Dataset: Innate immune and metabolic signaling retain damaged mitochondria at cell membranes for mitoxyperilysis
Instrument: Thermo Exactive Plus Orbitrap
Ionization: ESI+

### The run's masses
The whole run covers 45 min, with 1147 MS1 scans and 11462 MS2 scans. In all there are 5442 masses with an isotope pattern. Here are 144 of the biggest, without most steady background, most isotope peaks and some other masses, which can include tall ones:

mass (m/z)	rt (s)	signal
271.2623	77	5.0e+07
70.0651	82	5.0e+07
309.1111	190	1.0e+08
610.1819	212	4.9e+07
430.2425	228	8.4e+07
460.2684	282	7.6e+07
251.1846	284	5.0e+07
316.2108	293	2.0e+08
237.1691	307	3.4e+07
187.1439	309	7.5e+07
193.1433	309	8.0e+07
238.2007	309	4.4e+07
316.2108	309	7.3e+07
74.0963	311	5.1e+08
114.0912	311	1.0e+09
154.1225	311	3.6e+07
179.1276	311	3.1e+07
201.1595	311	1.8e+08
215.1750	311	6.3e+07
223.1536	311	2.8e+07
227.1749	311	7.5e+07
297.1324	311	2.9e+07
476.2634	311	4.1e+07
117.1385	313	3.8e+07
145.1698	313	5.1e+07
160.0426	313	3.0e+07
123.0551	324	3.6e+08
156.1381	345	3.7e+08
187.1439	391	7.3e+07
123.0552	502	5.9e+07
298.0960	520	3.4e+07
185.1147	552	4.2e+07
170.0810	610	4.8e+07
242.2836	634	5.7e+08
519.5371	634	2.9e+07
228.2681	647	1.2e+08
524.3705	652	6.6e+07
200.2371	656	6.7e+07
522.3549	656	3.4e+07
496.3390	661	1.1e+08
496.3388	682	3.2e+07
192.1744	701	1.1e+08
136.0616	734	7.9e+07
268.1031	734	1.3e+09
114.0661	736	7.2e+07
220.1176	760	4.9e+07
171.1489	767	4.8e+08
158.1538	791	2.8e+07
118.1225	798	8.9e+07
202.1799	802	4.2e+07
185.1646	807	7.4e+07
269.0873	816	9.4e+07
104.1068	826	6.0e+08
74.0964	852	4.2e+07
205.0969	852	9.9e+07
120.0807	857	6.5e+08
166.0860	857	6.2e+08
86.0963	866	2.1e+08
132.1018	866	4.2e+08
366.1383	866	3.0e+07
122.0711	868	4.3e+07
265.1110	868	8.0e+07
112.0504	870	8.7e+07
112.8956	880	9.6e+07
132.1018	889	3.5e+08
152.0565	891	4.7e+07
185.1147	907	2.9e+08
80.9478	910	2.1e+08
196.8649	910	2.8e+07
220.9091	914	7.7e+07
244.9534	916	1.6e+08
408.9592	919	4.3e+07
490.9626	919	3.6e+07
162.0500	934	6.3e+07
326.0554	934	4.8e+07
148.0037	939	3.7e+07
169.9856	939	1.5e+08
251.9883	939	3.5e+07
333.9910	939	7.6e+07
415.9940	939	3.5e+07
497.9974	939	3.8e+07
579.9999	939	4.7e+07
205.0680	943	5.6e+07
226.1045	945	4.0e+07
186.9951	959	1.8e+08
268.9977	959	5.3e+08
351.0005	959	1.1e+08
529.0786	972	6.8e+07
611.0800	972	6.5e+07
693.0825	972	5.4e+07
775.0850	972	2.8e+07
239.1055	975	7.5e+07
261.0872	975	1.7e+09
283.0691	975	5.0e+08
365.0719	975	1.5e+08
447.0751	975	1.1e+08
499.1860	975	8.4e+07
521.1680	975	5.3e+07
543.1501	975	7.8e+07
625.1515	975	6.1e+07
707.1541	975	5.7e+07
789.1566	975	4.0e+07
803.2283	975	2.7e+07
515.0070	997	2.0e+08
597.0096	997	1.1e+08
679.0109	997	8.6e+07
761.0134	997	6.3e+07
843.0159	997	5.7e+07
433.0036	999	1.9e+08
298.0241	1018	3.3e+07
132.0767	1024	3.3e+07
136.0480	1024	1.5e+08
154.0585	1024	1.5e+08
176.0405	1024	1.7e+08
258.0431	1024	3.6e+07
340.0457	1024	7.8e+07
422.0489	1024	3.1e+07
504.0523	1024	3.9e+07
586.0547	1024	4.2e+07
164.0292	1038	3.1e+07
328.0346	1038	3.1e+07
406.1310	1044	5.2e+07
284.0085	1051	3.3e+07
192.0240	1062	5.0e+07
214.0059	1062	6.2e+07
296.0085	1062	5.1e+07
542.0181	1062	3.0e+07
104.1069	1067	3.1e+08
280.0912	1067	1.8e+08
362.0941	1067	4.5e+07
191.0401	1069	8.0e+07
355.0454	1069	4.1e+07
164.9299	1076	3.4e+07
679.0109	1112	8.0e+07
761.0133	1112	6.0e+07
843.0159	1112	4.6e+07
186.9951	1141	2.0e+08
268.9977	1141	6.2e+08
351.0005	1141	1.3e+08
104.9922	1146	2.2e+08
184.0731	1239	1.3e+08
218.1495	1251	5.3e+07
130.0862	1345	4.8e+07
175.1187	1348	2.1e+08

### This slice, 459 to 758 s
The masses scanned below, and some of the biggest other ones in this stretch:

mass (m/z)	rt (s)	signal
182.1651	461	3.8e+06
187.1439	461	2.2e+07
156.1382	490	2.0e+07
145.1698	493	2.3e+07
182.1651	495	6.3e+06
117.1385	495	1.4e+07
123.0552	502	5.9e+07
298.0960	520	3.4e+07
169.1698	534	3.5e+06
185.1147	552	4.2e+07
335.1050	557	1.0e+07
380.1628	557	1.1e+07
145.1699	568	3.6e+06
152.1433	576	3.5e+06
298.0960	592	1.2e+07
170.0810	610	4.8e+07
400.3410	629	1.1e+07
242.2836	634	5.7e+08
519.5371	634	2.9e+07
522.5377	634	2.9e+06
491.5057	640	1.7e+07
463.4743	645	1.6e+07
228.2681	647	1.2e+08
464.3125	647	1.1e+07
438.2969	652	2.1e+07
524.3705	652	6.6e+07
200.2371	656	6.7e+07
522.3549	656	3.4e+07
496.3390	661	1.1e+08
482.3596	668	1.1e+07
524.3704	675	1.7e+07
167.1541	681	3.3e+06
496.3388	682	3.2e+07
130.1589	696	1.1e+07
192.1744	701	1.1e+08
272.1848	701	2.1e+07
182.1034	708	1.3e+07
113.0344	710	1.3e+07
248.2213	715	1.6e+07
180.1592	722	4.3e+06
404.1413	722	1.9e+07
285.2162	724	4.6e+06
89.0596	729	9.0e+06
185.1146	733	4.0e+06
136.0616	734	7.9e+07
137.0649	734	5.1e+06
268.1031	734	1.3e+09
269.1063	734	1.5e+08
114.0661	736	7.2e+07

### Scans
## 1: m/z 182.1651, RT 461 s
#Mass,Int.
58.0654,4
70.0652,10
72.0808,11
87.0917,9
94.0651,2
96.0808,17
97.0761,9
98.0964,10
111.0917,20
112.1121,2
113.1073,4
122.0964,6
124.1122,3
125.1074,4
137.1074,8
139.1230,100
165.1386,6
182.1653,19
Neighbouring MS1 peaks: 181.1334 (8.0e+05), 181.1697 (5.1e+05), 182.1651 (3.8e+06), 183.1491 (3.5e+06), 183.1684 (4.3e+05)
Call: C10H20N3+; most likely C10H19N3 as [M+H]+. No structure assigned.

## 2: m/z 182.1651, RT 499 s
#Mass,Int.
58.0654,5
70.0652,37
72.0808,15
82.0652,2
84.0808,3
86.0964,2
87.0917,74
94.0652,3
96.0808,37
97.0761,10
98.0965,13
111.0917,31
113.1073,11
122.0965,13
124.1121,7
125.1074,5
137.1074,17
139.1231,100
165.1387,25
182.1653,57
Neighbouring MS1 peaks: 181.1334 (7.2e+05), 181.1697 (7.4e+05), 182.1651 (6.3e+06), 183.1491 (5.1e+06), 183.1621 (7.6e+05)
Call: Neutral losses: NH3 to 165.1387, C2H7N to 137.1074. Assigned product ions: 139.1231 C8H15N2+, 87.0917 C4H11N2+. C10H20N3+; most likely C10H19N3 as [M+H]+. No structure assigned.

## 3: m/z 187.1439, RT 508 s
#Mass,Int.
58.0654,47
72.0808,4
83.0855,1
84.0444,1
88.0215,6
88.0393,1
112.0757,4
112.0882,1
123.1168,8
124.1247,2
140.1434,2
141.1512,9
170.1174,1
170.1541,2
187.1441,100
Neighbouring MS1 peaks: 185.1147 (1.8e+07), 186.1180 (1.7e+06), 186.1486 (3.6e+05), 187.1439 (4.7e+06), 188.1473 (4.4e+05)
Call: Assigned ions: 112.0757 C6H10NO+, 72.0808 C4H10N+, 58.0654 C3H8N+. Tentatively 2,2,6,6-tetramethyl-4-nitropiperidine, CC1(C)CC([N+](=O)[O-])CC(C)(C)N1 (C9H18N2O2, [M+H]+).
Ranked candidates for C9H18N2O2 [M+H]+: 2,2,6,6-tetramethyl-4-nitropiperidine, CC1(C)CC([N+](=O)[O-])CC(C)(C)N1 61%; not listed 39%

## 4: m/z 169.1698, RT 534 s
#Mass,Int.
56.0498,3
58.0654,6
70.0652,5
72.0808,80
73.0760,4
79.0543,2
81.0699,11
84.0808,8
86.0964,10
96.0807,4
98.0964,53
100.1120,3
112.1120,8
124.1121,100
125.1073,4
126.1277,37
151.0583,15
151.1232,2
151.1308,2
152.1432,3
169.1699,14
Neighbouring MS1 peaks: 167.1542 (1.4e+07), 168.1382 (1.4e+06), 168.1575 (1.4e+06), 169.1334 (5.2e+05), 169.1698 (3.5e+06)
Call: Neutral losses: C2H7N to 124.1121. Peaks explained: 126.1277 C8H16N+, 124.1121 C8H14N+, 98.0964 C6H12N+, 86.0964 C5H12N+, 81.0699 C6H9+, 72.0808 C4H10N+. C10H21N2+; most likely C10H20N2 as [M+H]+. No structure assigned.

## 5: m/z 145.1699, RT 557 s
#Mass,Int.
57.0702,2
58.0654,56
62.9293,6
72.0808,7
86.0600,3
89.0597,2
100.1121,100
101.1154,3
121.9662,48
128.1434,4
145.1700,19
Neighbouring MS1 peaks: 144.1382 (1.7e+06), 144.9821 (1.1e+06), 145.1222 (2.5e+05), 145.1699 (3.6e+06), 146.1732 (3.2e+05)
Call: Neutral losses: C2H7N to 100.1121. Peaks explained: 100.1121 C6H14N+, 72.0808 C4H10N+, 58.0654 C3H8N+. C8H21N2+; most likely C8H20N2 as [M+H]+. No structure assigned.
Ranked candidates for C8H20N2 [M+H]+: N,N'-diethylbutane-1,4-diamine, CCNCCCCNCC 32%; not listed 68%

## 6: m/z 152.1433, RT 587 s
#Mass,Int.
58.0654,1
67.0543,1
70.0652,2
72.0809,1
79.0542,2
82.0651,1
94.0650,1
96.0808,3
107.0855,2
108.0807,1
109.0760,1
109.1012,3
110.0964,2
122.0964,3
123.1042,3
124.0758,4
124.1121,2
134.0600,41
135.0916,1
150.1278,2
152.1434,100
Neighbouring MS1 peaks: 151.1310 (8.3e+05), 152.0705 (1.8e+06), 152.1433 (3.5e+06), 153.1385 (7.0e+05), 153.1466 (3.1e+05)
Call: Peaks explained: 122.0964 C8H12N+, 109.1012 C8H13+, 96.0808 C6H10N+. Ion formula probably C10H18N+.

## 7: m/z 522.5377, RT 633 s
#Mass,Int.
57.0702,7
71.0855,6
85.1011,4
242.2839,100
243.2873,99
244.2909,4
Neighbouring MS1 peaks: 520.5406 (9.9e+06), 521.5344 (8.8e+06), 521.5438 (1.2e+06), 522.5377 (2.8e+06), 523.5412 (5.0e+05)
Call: Low-mass fragments fit 71.0855 C5H11+, 57.0702 C4H9+. Formula: undetermined. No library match.

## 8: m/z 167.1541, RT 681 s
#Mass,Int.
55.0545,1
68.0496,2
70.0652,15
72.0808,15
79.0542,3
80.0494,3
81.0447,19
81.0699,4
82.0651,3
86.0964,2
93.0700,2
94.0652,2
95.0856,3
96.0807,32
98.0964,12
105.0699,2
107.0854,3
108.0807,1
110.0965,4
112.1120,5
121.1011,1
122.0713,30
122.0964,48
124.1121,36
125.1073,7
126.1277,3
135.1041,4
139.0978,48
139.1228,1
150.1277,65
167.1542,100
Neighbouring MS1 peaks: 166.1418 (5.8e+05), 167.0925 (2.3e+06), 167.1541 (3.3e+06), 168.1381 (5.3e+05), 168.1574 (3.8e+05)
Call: Neutral losses: NH3 to 150.1277, C3H6 to 125.1073, C2H7N to 122.0964. Ion formula probably C10H19N2+. Class: Organonitrogen compounds.

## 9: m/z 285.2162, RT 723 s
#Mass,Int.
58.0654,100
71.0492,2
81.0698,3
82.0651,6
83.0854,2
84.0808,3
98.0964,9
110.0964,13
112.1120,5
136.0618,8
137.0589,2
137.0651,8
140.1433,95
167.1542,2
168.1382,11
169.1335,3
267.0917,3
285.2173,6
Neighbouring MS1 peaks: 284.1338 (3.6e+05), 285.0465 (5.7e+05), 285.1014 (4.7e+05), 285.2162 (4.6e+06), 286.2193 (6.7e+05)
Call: Ion formula probably C15H29N2O3+.

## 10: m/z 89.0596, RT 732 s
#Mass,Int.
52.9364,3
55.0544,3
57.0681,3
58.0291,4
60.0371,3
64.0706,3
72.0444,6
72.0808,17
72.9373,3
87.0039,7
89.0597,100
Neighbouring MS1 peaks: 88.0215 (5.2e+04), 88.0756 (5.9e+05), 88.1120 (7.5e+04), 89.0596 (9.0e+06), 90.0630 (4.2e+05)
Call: Ion formula probably C4H9O2+. May be an in-source fragment.

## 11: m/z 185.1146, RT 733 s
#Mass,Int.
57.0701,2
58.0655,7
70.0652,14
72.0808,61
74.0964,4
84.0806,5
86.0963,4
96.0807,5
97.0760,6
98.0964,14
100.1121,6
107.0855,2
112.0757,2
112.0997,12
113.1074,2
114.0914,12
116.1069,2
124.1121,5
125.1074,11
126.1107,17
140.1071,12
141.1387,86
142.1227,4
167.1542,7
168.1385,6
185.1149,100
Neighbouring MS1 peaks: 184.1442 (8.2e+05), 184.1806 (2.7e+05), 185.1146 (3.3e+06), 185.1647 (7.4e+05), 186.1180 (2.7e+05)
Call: Low-mass fragments fit 140.1071 C8H14NO+, 125.1074 C7H13N2+, 114.0914 C6H12NO+. Formula: undetermined. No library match.

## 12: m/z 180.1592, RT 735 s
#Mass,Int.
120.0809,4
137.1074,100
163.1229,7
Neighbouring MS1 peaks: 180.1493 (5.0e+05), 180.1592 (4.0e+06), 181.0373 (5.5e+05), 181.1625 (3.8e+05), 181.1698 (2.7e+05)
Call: Formula: undetermined. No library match.

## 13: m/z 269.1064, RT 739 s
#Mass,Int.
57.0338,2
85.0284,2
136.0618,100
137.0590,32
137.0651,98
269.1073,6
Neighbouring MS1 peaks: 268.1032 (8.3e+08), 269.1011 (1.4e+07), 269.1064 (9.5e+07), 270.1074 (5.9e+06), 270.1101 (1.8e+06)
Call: Neutral losses: C5H8O4 to 137.0651. [M+H]+ of C10H13N5O4, probably Adenosine, Nc1ncnc2c1ncn2C1OC(CO)C(O)C1O. The selected precursor is its M+1 isotope peak.

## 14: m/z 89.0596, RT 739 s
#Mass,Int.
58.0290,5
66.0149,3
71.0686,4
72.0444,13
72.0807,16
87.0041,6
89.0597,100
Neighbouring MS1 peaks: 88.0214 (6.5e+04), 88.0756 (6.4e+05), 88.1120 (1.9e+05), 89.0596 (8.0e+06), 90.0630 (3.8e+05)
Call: Composition C4H9O2+; not identified further. Another ion of the same compound would help confirm this.

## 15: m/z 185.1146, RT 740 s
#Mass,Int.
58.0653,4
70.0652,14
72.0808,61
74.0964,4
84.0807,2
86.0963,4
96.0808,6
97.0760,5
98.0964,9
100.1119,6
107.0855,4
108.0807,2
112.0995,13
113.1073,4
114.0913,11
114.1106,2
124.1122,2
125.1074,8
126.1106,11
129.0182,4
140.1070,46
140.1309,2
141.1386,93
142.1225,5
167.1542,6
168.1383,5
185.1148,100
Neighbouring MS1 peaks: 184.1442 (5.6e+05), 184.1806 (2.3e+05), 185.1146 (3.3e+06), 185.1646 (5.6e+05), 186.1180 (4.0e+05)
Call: Low-mass fragments fit 140.1070 C8H14NO+, 125.1074 C7H13N2+, 114.0913 C6H12NO+. Formula: undetermined. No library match.

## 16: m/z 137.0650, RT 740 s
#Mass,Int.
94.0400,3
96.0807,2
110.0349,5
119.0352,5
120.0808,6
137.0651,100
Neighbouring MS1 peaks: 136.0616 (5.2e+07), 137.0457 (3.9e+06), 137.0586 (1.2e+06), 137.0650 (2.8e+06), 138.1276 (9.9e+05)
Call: Ion formula probably C5H6N5+. The selected precursor is its M+1 isotope peak. The spectrum may be mixed.

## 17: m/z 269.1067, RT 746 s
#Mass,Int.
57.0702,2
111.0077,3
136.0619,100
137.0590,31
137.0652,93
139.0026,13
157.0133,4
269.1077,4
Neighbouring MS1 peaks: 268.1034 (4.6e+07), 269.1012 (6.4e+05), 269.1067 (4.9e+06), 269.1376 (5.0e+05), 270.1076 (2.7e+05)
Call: Neutral losses: C5H8O4 to 137.0652. [M+H]+ of C10H13N5O4; probably Adenosine, Nc1ncnc2c1ncn2C1OC(CO)C(O)C1O or a near isomer. The selected precursor is its M+1 isotope peak.

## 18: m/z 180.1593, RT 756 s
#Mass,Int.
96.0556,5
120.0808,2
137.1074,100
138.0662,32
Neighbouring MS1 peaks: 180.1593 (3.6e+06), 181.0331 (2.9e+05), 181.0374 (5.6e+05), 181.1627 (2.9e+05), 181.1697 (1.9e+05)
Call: Formula: undetermined. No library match.

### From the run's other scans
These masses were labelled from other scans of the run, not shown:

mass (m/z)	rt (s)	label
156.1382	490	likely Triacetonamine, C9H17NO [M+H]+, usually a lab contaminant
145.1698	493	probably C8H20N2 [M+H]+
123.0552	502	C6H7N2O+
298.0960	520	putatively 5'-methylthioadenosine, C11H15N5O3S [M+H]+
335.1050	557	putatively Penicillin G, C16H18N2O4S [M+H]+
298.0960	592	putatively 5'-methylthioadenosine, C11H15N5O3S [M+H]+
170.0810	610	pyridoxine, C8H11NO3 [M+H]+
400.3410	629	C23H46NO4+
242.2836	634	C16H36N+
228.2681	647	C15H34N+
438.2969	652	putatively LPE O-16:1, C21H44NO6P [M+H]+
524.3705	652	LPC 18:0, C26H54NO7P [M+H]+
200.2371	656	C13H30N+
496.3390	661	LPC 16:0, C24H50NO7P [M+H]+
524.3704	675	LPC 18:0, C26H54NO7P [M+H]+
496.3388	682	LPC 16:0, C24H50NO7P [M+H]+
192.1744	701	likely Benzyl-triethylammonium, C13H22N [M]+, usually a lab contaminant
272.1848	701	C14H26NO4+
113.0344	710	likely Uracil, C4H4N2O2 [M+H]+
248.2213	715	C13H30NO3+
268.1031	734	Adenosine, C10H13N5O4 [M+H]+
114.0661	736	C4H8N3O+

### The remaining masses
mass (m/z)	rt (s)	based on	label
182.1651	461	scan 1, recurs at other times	probably C10H19N3 [M+H]+ (perhaps background, or a peak's tail)
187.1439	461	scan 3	tentatively 2,2,6,6-tetramethyl-4-nitropiperidine, C9H18N2O2 [M+H]+, usually a lab contaminant
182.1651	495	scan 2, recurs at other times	probably C10H19N3 [M+H]+ (perhaps background, or a peak's tail)
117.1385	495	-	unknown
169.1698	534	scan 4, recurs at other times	probably C10H20N2 [M+H]+ (perhaps background, or a peak's tail)
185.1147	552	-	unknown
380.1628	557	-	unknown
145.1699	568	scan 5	probably C8H20N2 [M+H]+
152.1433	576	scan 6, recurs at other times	tentatively C10H18N+ (perhaps background, or a peak's tail)
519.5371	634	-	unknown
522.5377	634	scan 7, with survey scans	probably an isotope peak of 519.5371
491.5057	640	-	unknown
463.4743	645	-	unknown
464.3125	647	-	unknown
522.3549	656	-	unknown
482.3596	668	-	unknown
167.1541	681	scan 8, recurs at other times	tentatively C10H19N2+ (perhaps background, or a peak's tail)
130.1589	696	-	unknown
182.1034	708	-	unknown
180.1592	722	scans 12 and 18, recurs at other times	unknown (perhaps background, or a peak's tail)
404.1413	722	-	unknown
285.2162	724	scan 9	tentatively C15H29N2O3+
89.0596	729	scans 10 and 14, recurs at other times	tentatively C4H9O2+ (perhaps background, or a peak's tail)
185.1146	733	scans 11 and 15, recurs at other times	unknown (perhaps background, or a peak's tail)
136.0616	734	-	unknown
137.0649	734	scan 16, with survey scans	probably an isotope peak of 136.0616
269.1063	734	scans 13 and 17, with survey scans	probably an isotope peak of 268.1031